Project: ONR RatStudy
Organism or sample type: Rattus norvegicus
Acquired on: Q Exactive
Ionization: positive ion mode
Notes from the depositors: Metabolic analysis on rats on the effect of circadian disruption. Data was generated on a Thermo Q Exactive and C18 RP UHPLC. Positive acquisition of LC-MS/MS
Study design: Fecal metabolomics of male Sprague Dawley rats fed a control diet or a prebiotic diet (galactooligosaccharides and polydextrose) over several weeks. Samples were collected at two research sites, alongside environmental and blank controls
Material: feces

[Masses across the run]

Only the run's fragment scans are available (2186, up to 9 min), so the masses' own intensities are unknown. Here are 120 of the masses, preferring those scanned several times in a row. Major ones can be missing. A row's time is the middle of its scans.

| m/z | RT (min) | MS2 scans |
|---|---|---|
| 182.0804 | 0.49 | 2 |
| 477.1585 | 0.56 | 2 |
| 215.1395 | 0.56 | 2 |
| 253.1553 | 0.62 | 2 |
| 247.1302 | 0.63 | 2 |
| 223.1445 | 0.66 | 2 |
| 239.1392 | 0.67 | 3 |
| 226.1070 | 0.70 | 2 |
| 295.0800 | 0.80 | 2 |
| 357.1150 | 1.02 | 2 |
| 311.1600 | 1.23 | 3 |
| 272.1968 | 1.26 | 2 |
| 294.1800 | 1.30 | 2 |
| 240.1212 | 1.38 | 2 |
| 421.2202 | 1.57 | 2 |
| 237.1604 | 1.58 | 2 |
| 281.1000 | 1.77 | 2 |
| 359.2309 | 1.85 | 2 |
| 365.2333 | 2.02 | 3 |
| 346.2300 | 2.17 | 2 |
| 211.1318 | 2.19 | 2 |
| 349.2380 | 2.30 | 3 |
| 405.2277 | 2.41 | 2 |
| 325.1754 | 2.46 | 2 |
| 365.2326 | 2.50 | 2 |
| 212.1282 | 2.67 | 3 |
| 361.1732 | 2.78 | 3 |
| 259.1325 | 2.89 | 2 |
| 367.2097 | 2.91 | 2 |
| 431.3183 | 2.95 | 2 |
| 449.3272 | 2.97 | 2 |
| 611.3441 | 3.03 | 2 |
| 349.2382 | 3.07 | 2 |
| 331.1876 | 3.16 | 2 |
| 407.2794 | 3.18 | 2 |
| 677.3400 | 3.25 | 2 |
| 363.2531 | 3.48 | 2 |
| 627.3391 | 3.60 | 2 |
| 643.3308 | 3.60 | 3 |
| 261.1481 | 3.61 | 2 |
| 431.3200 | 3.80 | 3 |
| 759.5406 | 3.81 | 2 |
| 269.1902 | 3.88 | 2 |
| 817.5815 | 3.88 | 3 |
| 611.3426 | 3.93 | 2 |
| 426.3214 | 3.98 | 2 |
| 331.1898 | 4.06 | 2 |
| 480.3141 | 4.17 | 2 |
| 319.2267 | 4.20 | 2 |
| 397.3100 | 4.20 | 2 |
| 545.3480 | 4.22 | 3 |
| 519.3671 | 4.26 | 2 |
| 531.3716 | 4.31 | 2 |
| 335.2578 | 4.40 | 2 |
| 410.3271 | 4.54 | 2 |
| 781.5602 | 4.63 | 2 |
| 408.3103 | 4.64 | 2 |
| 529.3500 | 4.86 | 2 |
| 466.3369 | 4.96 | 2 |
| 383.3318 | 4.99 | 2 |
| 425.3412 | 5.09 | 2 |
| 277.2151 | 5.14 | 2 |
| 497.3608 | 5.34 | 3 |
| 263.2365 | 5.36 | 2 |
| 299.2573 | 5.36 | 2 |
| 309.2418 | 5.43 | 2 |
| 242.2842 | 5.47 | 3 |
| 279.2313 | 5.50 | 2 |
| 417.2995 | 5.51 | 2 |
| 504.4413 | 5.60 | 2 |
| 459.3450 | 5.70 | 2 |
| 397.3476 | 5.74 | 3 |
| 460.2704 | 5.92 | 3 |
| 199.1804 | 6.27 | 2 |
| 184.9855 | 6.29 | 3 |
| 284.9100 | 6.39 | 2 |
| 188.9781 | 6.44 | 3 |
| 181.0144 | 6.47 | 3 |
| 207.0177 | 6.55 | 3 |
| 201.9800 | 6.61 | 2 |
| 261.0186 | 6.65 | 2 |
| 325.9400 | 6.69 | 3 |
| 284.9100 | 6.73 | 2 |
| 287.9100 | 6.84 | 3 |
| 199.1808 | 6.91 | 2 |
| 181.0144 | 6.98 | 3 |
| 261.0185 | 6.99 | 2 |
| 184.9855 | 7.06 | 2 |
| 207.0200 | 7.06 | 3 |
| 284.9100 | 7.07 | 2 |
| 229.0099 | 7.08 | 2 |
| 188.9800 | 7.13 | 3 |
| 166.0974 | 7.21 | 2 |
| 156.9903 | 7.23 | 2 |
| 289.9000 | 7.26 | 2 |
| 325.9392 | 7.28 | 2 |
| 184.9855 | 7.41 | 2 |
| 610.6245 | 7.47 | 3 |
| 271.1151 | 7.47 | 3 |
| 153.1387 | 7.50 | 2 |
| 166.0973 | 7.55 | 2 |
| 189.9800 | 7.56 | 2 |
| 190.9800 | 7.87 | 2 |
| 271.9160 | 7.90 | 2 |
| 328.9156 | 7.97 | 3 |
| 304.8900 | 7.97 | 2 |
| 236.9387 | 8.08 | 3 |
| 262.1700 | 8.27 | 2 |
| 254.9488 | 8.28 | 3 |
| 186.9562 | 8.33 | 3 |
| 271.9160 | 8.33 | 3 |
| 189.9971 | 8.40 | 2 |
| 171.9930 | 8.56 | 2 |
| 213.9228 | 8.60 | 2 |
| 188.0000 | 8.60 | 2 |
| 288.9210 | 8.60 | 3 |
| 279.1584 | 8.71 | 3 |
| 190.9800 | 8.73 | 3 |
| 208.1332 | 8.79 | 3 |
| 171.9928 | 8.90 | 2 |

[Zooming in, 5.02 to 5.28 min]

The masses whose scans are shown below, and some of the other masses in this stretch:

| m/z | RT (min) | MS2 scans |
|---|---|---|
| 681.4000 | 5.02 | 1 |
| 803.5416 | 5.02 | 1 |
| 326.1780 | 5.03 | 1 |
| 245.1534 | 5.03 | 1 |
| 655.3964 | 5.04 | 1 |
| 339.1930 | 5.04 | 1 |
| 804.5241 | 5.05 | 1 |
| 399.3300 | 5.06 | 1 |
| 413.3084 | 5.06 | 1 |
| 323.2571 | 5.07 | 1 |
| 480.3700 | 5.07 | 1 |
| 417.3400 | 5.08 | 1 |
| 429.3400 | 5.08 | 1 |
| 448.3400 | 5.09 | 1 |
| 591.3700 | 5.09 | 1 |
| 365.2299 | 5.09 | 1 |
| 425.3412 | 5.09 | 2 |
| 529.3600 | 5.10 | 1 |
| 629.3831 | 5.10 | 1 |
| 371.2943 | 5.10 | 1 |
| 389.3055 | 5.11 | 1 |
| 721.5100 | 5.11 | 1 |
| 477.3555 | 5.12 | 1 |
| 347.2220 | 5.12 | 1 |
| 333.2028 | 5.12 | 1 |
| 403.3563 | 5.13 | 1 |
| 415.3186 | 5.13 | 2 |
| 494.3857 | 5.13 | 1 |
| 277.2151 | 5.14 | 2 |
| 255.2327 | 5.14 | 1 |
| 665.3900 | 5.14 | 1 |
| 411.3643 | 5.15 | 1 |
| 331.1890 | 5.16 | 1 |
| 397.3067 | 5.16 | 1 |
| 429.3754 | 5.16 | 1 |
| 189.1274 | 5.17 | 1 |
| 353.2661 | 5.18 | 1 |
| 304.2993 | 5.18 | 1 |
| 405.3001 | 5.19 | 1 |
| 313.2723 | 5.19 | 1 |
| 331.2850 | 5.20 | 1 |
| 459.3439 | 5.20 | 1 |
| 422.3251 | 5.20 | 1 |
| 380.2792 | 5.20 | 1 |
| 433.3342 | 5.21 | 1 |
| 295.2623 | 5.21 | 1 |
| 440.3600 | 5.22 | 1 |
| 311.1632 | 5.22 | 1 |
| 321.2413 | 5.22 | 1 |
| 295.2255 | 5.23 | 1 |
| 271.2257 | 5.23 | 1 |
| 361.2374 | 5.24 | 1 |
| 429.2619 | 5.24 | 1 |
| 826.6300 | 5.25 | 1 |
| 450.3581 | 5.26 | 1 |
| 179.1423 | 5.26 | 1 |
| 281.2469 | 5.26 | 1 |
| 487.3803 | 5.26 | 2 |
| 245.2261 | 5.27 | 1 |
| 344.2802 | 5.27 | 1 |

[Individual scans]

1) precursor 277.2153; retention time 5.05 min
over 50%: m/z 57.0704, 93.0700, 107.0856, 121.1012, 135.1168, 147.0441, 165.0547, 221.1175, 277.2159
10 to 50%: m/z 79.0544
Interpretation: Ion formula C18H29O2+; adduct and structure open. Confidence 1.00.
Fragment ions: 57.0704 = C4H9+; 79.0544 = C6H7+; 93.0700 = C7H9+; 107.0856 = C8H11+; 135.1168 = C10H15+; 277.2159 = C18H29O2+ (precursor)

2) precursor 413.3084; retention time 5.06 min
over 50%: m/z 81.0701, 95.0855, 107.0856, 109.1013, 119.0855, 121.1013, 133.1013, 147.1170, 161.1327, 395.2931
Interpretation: Low-mass fragments fit 161.1327 C12H17+, 147.1170 C11H15+, 133.1013 C10H13+, 119.0855 C9H11+, 109.1013 C8H13+, 107.0856 C8H11+, 95.0855 C7H11+, 81.0701 C6H9+. Tentative formulas, best first: C24H45O3S+, score 0.23.

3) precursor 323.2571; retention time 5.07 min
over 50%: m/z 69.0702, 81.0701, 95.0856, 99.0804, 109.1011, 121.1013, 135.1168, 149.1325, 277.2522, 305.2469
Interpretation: Likely formula C20H34O3 ([M+H]+, ion C20H35O3+). Confidence 0.86.
Fragment ions: 69.0702 = C5H9+; 81.0701 = C6H9+; 95.0856 = C7H11+; 99.0804 = C6H11O+; 109.1011 = C8H13+; 135.1168 = C10H15+; 149.1325 = C11H17+; 277.2522 = C19H33O+ (CH2O2 lost); 305.2469 = C20H33O2+ (H2O lost)
Possible structures for C20H34O3 [M+H]+ (probability): Imbricatolic Acid, C=C1CCC2C(C)(C(=O)O)CCCC2(C)C1CCC(C)CCO 0.13; something else 0.87

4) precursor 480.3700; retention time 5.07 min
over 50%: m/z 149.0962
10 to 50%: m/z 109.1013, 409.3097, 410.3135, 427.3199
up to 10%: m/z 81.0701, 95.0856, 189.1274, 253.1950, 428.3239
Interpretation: Likely formula C28H46O5 ([M+NH4]+, ion C28H50NO5+). This scan alone may not settle the call. Confidence 0.72.
Fragment ions: 81.0701 = C6H9+; 95.0856 = C7H11+; 109.1013 = C8H13+; 149.0962 = C10H13O+; 189.1274 = C13H17O+; 253.1950 = C19H25+; 409.3097 = C28H41O2+; 427.3199 = C28H43O3+ (2 H2O + NH3 lost)

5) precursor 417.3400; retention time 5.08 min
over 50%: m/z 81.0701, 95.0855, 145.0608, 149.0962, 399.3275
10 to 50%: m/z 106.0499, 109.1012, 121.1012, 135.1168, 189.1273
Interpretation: Low-mass fragments fit 135.1168 C10H15+, 109.1012 C8H13+, 106.0499 C3H8NO3+, 95.0855 C7H11+, 81.0701 C6H9+.

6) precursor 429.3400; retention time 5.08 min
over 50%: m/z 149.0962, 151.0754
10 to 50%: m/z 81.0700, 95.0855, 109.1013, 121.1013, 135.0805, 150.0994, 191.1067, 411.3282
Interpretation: Precursor loses H2O to 411.3282. Low-mass fragments fit 109.1013 C8H13+, 95.0855 C7H11+, 81.0700 C6H9+.

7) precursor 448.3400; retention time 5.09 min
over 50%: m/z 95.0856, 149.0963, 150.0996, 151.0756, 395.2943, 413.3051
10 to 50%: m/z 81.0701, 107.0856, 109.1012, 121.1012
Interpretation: Best ion formula, uncertain: C27H46NO4+. This scan alone may not settle the call. Confidence 0.79.
Fragment ions: 81.0701 = C6H9+; 95.0856 = C7H11+; 107.0856 = C8H11+; 109.1012 = C8H13+; 149.0963 = C10H13O+; 151.0756 = C9H11O2+; 395.2943 = C27H39O2+ (2 H2O + NH3 lost); 413.3051 = C27H41O3+ (H2O + NH3 lost)

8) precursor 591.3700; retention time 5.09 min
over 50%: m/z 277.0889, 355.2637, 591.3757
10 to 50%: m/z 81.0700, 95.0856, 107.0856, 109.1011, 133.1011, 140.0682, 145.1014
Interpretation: Best ion formula, uncertain: C28H56NaO11+. Another ion of the same compound would help confirm this. Confidence 0.85.
Fragment ions: 81.0700 = C6H9+; 95.0856 = C7H11+; 107.0856 = C8H11+; 109.1011 = C8H13+; 133.1011 = C10H13+; 145.1014 = C11H13+; 277.0889 = C9H18NaO8+; 591.3757 = C28H56NaO11+ (precursor)

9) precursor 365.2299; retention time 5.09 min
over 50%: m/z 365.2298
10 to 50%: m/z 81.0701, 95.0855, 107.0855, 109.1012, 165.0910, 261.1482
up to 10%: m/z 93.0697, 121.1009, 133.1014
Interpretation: Best ion formula, uncertain: C21H33O5+. This scan alone may not settle the call. Confidence 0.68.
Fragment ions: 81.0701 = C6H9+; 93.0697 = C7H9+; 95.0855 = C7H11+; 107.0855 = C8H11+; 109.1012 = C8H13+; 133.1014 = C10H13+; 165.0910 = C10H13O2+; 261.1482 = C16H21O3+; 365.2298 = C21H33O5+ (precursor)

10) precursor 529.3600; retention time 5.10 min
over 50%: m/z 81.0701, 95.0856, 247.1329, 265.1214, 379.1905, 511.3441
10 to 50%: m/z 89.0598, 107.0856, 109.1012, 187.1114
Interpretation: Low-mass fragments fit 109.1012 C8H13+, 107.0856 C8H11+, 95.0856 C7H11+, 89.0598 C4H9O2+, 81.0701 C6H9+. Often a marker: 89.0598 (polyethylene glycol unit); isomers are possible. Tentative formulas, best first: C25H53O11+, score 0.10.

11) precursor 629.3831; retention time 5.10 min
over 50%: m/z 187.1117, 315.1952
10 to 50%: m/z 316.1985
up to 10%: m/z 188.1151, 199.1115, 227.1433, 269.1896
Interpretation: Ion formula C40H53O6+; adduct and structure open. Confidence 0.96.
Fragment ions: 187.1117 = C13H15O+; 269.1896 = C19H25O+; 315.1952 = C20H27O3+

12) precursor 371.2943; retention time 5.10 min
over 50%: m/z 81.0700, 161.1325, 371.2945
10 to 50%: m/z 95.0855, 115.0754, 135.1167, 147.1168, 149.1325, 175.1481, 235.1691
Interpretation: Ion formula C25H39O2+; adduct and structure open. Confidence 1.00. Class: Steroids and steroid derivatives.
Fragment ions: 81.0700 = C6H9+; 95.0855 = C7H11+; 115.0754 = C6H11O2+; 135.1167 = C10H15+; 147.1168 = C11H15+; 149.1325 = C11H17+; 161.1325 = C12H17+; 175.1481 = C13H19+; 235.1691 = C15H23O2+; 371.2945 = C25H39O2+ (precursor)

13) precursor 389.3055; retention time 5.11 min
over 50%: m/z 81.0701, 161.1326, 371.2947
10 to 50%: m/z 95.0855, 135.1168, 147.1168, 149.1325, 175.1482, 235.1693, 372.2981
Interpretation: Ion formula C25H41O3+; adduct and structure open. Confidence 1.00.
Fragment ions: 81.0701 = C6H9+; 95.0855 = C7H11+; 135.1168 = C10H15+; 147.1168 = C11H15+; 149.1325 = C11H17+; 161.1326 = C12H17+; 175.1482 = C13H19+; 235.1693 = C15H23O2+; 371.2947 = C25H39O2+ (H2O lost)
Possible structures for C25H42O4 [M+H-H2O]+ (probability): Methyl Deoxycholate, COC(=O)CCC(C)C1CCC2C3CCC4CC(O)CCC4(C)C3CC(O)C12C 0.23; COC1CCC2(C)C(CCC3C2CC(O)C2(C)C(C(C)CCC(=O)O)CCC32)C1 0.03; something else 0.74

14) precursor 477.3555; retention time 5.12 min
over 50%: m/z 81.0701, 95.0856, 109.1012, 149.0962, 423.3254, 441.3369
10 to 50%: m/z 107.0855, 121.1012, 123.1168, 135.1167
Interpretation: Best ion formula, uncertain: C29H49O5+. Another ion of the same compound would help confirm this. Confidence 0.71.
Fragment ions: 81.0701 = C6H9+; 95.0856 = C7H11+; 107.0855 = C8H11+; 109.1012 = C8H13+; 123.1168 = C9H15+; 135.1167 = C10H15+; 149.0962 = C10H13O+; 423.3254 = C29H43O2+ (3 H2O lost); 441.3369 = C29H45O3+ (2 H2O lost)

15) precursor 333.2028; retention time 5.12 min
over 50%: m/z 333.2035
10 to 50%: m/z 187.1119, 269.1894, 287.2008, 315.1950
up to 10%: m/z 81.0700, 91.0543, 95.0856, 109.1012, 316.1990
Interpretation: Ion formula C18H30NaO4+; adduct and structure open. Another ion of the same compound would help confirm this. Confidence 0.94.
Fragment ions: 81.0700 = C6H9+; 91.0543 = C7H7+; 95.0856 = C7H11+; 109.1012 = C8H13+; 269.1894 = C17H26NaO+ (CH2O2 + H2O lost); 315.1950 = C18H28NaO3+ (H2O lost); 333.2035 = C18H30NaO4+ (precursor)

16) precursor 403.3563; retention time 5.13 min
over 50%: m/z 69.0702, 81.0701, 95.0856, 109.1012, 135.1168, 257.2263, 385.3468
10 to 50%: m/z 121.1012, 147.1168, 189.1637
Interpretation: Ion formula C27H47O2+; adduct and structure open. Confidence 1.00.
Fragment ions: 69.0702 = C5H9+; 81.0701 = C6H9+; 95.0856 = C7H11+; 109.1012 = C8H13+; 135.1168 = C10H15+; 147.1168 = C11H15+; 189.1637 = C14H21+; 257.2263 = C19H29+; 385.3468 = C27H45O+ (H2O lost)

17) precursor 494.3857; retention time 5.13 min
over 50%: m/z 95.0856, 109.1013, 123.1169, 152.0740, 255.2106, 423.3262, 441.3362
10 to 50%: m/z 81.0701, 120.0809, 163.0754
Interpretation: Low-mass fragments fit 123.1169 C9H15+, 120.0809 C8H10N+, 109.1013 C8H13+, 95.0856 C7H11+, 81.0701 C6H9+. Often a marker: 120.0809 (phenylalanine immonium); isomers are possible.

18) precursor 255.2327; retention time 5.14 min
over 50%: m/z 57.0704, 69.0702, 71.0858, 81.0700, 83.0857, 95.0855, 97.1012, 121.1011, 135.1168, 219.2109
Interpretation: Ion formula C16H31O2+; adduct and structure open. Confidence 1.00. Class: Fatty Acyls.
Fragment ions: 57.0704 = C4H9+; 69.0702 = C5H9+; 71.0858 = C5H11+; 81.0700 = C6H9+; 83.0857 = C6H11+; 95.0855 = C7H11+; 97.1012 = C7H13+; 135.1168 = C10H15+; 219.2109 = C16H27+ (2 H2O lost)

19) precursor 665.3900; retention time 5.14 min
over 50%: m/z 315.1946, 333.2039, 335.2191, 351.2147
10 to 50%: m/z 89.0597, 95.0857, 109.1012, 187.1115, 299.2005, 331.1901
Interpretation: Low-mass fragments fit 109.1012 C8H13+, 95.0857 C7H11+, 89.0597 C4H9O2+. Often a marker: 89.0597 (polyethylene glycol unit); isomers are possible. Tentative formulas, best first: C36H57O11+, score 0.42.

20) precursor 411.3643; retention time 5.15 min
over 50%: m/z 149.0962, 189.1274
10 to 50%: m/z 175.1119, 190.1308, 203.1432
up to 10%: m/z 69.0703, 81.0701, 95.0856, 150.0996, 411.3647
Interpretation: Tentatively CC(C)=CCCC(C)CCCC(C)=CCCC1(C)CCc2cc(C)c(C)c(C)c2O1 or a related isomer (C29H46O, [M+H]+). Confidence 0.51.
Fragment ions: 69.0703 = C5H9+; 81.0701 = C6H9+; 95.0856 = C7H11+; 149.0962 = C10H13O+; 175.1119 = C12H15O+; 189.1274 = C13H17O+; 203.1432 = C14H19O+; 411.3647 = C29H47O+ (precursor)
Possible structures (probability): CC(C)=CCCC(C)CCCC(C)=CCCC1(C)CCc2cc(C)c(C)c(C)c2O1 as [M+H]+ 0.09; CC(C)=CCCC(C)CCCC(C)CCCC1(C)CCc2c(C)c(O)c(C)c(C)c2O1 as [M+H-H2O]+ 0.06; CC(C)=CCCC(C)CCCC(C)=CCCC1(C)CCc2c(C)cc(C)c(C)c2O1 as [M+H]+ (in silico) 0.03; something else 0.82

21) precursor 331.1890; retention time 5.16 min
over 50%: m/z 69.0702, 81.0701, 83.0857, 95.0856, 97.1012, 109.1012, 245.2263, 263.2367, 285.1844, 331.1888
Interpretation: Likely formula C20H26O4 ([M+H]+, ion C20H27O4+). This scan alone may not settle the call. Confidence 0.75.
Fragment ions: 69.0702 = C5H9+; 81.0701 = C6H9+; 83.0857 = C6H11+; 95.0856 = C7H11+; 97.1012 = C7H13+; 109.1012 = C8H13+; 285.1844 = C19H25O2+ (CH2O2 lost); 331.1888 = C20H27O4+ (precursor)

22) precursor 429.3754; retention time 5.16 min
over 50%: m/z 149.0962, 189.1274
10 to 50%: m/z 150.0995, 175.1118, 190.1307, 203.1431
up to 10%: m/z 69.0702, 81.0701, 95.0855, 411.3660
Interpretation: Tentative formulas, best first: C29H49O2+, score 0.50. Under C29H49O2+: fragments: 203.1431 C14H19O+, 189.1274 C13H17O+, 175.1118 C12H15O+, 149.0962 C10H13O+, 95.0855 C7H11+, 81.0701 C6H9+, 69.0702 C5H9+.

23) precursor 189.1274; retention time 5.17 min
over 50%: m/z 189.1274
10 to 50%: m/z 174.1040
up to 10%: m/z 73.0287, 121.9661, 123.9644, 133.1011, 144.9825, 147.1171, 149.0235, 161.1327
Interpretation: Ion formula C13H17O+; adduct and structure open. Confidence 0.97.
Fragment ions: 133.1011 = C10H13+ (C3H4O lost); 147.1171 = C11H15+ (C2H2O lost); 161.1327 = C12H17+ (CO lost); 174.1040 = C12H14O+•; 189.1274 = C13H17O+ (precursor)

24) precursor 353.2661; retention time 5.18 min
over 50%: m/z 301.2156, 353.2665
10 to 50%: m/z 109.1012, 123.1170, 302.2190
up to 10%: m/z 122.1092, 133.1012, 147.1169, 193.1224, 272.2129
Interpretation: Best ion formula, uncertain: C21H37O4+. This scan alone may not settle the call. Confidence 0.88.
Fragment ions: 109.1012 = C8H13+; 123.1170 = C9H15+; 133.1012 = C10H13+; 147.1169 = C11H15+; 193.1224 = C12H17O2+; 272.2129 = C19H28O+•; 301.2156 = C20H29O2+; 353.2665 = C21H37O4+ (precursor)

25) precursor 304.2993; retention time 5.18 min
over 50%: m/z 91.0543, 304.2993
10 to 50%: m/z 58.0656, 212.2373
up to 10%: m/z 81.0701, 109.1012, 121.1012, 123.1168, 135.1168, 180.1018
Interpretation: Best ion formula, uncertain: C21H38N+. This scan alone may not settle the call. Confidence 0.84.
Fragment ions: 58.0656 = C3H8N+; 81.0701 = C6H9+; 91.0543 = C7H7+; 109.1012 = C8H13+; 123.1168 = C9H15+; 135.1168 = C10H15+; 212.2373 = C14H30N+ (C7H8 lost); 304.2993 = C21H38N+ (precursor)
Possible structures (probability): Benzododecinium, CCCCCCCCCCCC[N+](C)(C)Cc1ccccc1 as [M]+ 0.08; CCC1CCC2C3CCC4CC(N)CCC4(C)C3CCC12C as [M+H]+ 0.03; something else 0.89

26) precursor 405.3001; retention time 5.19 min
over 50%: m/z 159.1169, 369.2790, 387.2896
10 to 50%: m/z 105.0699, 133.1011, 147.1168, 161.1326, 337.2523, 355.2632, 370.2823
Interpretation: Ion formula C25H41O4+; adduct and structure open. Confidence 1.00.
Fragment ions: 105.0699 = C8H9+; 133.1011 = C10H13+; 147.1168 = C11H15+; 159.1169 = C12H15+; 161.1326 = C12H17+; 337.2523 = C24H33O+; 355.2632 = C24H35O2+; 369.2790 = C25H37O2+ (2 H2O lost); 387.2896 = C25H39O3+ (H2O lost)

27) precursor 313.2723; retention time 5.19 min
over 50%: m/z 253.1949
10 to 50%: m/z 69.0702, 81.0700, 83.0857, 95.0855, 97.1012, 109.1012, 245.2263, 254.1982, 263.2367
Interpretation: Ion formula C19H37O3+; adduct and structure open. Confidence 1.00.
Fragment ions: 69.0702 = C5H9+; 81.0700 = C6H9+; 83.0857 = C6H11+; 95.0855 = C7H11+; 97.1012 = C7H13+; 109.1012 = C8H13+; 245.2263 = C18H29+; 263.2367 = C18H31O+

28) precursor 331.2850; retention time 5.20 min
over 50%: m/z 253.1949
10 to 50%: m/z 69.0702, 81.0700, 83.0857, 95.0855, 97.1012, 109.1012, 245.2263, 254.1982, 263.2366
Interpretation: Best ion formula, uncertain: C19H39O4+. Confidence 0.82.
Fragment ions: 69.0702 = C5H9+; 81.0700 = C6H9+; 83.0857 = C6H11+; 95.0855 = C7H11+; 97.1012 = C7H13+; 109.1012 = C8H13+; 245.2263 = C18H29+; 263.2366 = C18H31O+

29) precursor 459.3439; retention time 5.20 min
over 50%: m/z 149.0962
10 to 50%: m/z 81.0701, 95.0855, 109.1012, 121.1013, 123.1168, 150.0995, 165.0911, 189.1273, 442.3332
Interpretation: Best ion formula, uncertain: C29H47O4+. This scan alone may not settle the call. Confidence 0.81.
Fragment ions: 81.0701 = C6H9+; 95.0855 = C7H11+; 109.1012 = C8H13+; 123.1168 = C9H15+; 149.0962 = C10H13O+; 165.0911 = C10H13O2+; 189.1273 = C13H17O+

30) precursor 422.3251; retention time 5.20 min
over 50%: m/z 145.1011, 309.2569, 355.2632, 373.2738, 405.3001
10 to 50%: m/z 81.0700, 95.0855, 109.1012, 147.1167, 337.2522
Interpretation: [M+NH4]+ of C25H40O4; probably methyl (3alpha)-3-hydroxy-12-oxocholan-24-oate, COC(=O)CCC(C)C1CCC2C3CCC4CC(O)CCC4(C)C3CC(=O)C12C or a near isomer. Confidence 0.90.
Fragment ions: 81.0700 = C6H9+; 95.0855 = C7H11+; 109.1012 = C8H13+; 145.1011 = C11H13+; 147.1167 = C11H15+; 309.2569 = C23H33+; 337.2522 = C24H33O+; 355.2632 = C24H35O2+; 373.2738 = C24H37O3+; 405.3001 = C25H41O4+ (NH3 lost)
Possible structures for C25H40O4 [M+NH4]+ (probability): methyl (3alpha)-3-hydroxy-12-oxocholan-24-oate, COC(=O)CCC(C)C1CCC2C3CCC4CC(O)CCC4(C)C3CC(=O)C12C 0.35; COC1CCC2(C)C(CCC3C2CC(=O)C2(C)C(C(C)CCC(=O)O)CCC32)C1 0.09; COC(=O)CCC(C)C1CCC2C3CCC4CCCCC4(C)C3C(O)C(=O)C12C 0.03; something else 0.53

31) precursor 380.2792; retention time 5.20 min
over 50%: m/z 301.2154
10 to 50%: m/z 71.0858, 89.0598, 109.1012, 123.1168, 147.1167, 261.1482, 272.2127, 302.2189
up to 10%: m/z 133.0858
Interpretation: Ion formula C22H38NO4+; adduct and structure open. Confidence 0.98.
Fragment ions: 71.0858 = C5H11+; 109.1012 = C8H13+; 123.1168 = C9H15+; 147.1167 = C11H15+; 272.2127 = C19H28O+•; 301.2154 = C20H29O2+

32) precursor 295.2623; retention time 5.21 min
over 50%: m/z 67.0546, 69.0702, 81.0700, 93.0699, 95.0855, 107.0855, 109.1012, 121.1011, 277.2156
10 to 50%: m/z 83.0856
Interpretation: Likely formula C19H34O2 ([M+H]+, ion C19H35O2+). Confidence 0.72.
Fragment ions: 67.0546 = C5H7+; 69.0702 = C5H9+; 81.0700 = C6H9+; 83.0856 = C6H11+; 93.0699 = C7H9+; 95.0855 = C7H11+; 107.0855 = C8H11+; 109.1012 = C8H13+

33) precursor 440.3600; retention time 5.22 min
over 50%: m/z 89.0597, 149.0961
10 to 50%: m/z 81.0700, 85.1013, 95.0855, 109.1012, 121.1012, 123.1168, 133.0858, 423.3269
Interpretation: Likely formula C22H46O7 ([M+NH4]+, ion C22H50NO7+). This scan alone may not settle the call. Confidence 0.92.
Fragment ions: 81.0700 = C6H9+; 85.1013 = C6H13+; 89.0597 = C4H9O2+; 95.0855 = C7H11+; 109.1012 = C8H13+; 123.1168 = C9H15+; 133.0858 = C6H13O3+; 149.0961 = C10H13O+
Possible structures for C22H46O7 [M+NH4]+ (probability): CCCCCCCCCCOCCOCCOCCOCCOCCOCCO 0.41; CC(C)CCCCCCCOCCOCCOCCOCCOCCOCCO 0.05; something else 0.54

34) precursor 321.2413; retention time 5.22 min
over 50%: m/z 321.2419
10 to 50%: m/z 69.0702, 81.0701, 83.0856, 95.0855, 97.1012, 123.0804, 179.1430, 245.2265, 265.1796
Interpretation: A weak lead: FA 20:4;O, C20H32O3, [M+H]+. Confidence 0.51.
Fragment ions: 69.0702 = C5H9+; 81.0701 = C6H9+; 83.0856 = C6H11+; 95.0855 = C7H11+; 97.1012 = C7H13+; 123.0804 = C8H11O+; 179.1430 = C12H19O+; 245.2265 = C18H29+ (C2H4O3 lost); 265.1796 = C16H25O3+ (C4H8 lost); 321.2419 = C20H33O3+ (precursor)

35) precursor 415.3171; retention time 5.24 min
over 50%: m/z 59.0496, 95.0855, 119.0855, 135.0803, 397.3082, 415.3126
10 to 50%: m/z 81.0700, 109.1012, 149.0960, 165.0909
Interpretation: Precursor loses H2O to 397.3082. Tentative formulas, best first: C22H43N2O5+, score 0.86. The first would be C22H42N2O5 as [M+H]+. Under C22H43N2O5+: assigned ions: 397.3082 C22H41N2O4+, 165.0909 C10H13O2+, 149.0960 C10H13O+, 135.0803 C9H11O+, 119.0855 C9H11+, 109.1012 C8H13+, 95.0855 C7H11+, 81.0700 C6H9+, 59.0496 C3H7O+.

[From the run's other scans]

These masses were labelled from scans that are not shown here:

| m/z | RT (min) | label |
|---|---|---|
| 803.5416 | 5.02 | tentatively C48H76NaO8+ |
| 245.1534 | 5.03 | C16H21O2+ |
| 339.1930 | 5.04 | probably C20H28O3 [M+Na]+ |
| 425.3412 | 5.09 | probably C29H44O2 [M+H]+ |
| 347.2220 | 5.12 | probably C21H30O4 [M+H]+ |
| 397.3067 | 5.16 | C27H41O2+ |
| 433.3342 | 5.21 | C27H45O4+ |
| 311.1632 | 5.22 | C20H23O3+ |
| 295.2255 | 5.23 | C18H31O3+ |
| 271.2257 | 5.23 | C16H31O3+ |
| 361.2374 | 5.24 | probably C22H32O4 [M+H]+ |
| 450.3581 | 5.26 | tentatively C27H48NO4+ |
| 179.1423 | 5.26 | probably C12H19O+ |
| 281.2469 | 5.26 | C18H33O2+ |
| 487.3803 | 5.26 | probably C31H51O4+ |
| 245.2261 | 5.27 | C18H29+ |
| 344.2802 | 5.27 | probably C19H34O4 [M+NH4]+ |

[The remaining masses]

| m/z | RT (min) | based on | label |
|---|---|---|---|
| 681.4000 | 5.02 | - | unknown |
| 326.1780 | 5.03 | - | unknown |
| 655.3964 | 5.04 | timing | probably [2M+Na]+ of the molecule that gives 339.1930 (C20H28O3) |
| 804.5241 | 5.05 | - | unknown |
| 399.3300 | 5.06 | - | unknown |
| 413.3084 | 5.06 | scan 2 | unknown |
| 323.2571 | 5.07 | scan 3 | probably C20H34O3 [M+H]+ |
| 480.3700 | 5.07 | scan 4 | probably C28H46O5 [M+NH4]+ |
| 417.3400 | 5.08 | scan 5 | unknown |
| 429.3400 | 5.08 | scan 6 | unknown |
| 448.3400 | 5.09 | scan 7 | tentatively C27H46NO4+ |
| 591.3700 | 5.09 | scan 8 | tentatively C28H56NaO11+ |
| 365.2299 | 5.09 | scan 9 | tentatively C21H33O5+ |
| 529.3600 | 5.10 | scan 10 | unknown |
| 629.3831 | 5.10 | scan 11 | C40H53O6+ |
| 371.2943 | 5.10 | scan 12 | C25H39O2+ |
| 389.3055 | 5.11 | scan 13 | C25H41O3+ |
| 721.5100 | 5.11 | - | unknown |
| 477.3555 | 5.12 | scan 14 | tentatively C29H49O5+ |
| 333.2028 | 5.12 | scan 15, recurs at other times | probably C18H30NaO4+ (perhaps background, or a peak's tail) |
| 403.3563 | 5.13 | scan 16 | C27H47O2+ |
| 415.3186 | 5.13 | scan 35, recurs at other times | unknown (perhaps background, or a peak's tail) |
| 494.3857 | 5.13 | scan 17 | unknown |
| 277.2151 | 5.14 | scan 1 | C18H29O2+ |
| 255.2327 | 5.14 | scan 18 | C16H31O2+ |
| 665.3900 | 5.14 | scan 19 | unknown |
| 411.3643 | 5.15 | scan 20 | tentatively CC(C)=CCCC(C)CCCC(C)=CCCC1(C)CCc2cc(C)c(C)c(C)c2O1 or an isomer, C29H46O [M+H]+ |
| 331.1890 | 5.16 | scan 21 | probably C20H26O4 [M+H]+ |
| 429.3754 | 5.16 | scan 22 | unknown |
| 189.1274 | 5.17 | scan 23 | C13H17O+ |
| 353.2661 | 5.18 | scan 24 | tentatively C21H37O4+ |
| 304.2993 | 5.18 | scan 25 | tentatively C21H38N+ |
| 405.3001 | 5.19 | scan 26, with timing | probably [M+H]+ of the molecule that gives 422.3251 (C25H40O4) |
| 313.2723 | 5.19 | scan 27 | C19H37O3+ |
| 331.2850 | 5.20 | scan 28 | tentatively C19H39O4+ |
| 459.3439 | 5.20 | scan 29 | tentatively C29H47O4+ |
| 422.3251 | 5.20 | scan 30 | likely methyl (3alpha)-3-hydroxy-12-oxocholan-24-oate or an isomer, C25H40O4 [M+NH4]+ |
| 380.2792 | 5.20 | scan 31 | C22H38NO4+ |
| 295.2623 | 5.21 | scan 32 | probably C19H34O2 [M+H]+ |
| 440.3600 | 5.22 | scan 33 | probably C22H46O7 [M+NH4]+ |
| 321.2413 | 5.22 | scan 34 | tentatively FA 20:4;O, C20H32O3 [M+H]+ |
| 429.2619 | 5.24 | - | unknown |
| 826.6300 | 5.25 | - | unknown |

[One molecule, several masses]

- At 5.04 min, 2 masses probably come from one molecule, C20H28O3: 339.1930 [M+Na]+ and 655.3964 [2M+Na]+.
- At 5.20 min, 2 masses probably come from one molecule, likely methyl (3alpha)-3-hydroxy-12-oxocholan-24-oate or an isomer (C25H40O4): 422.3251 [M+NH4]+ and 405.3001 [M+H]+.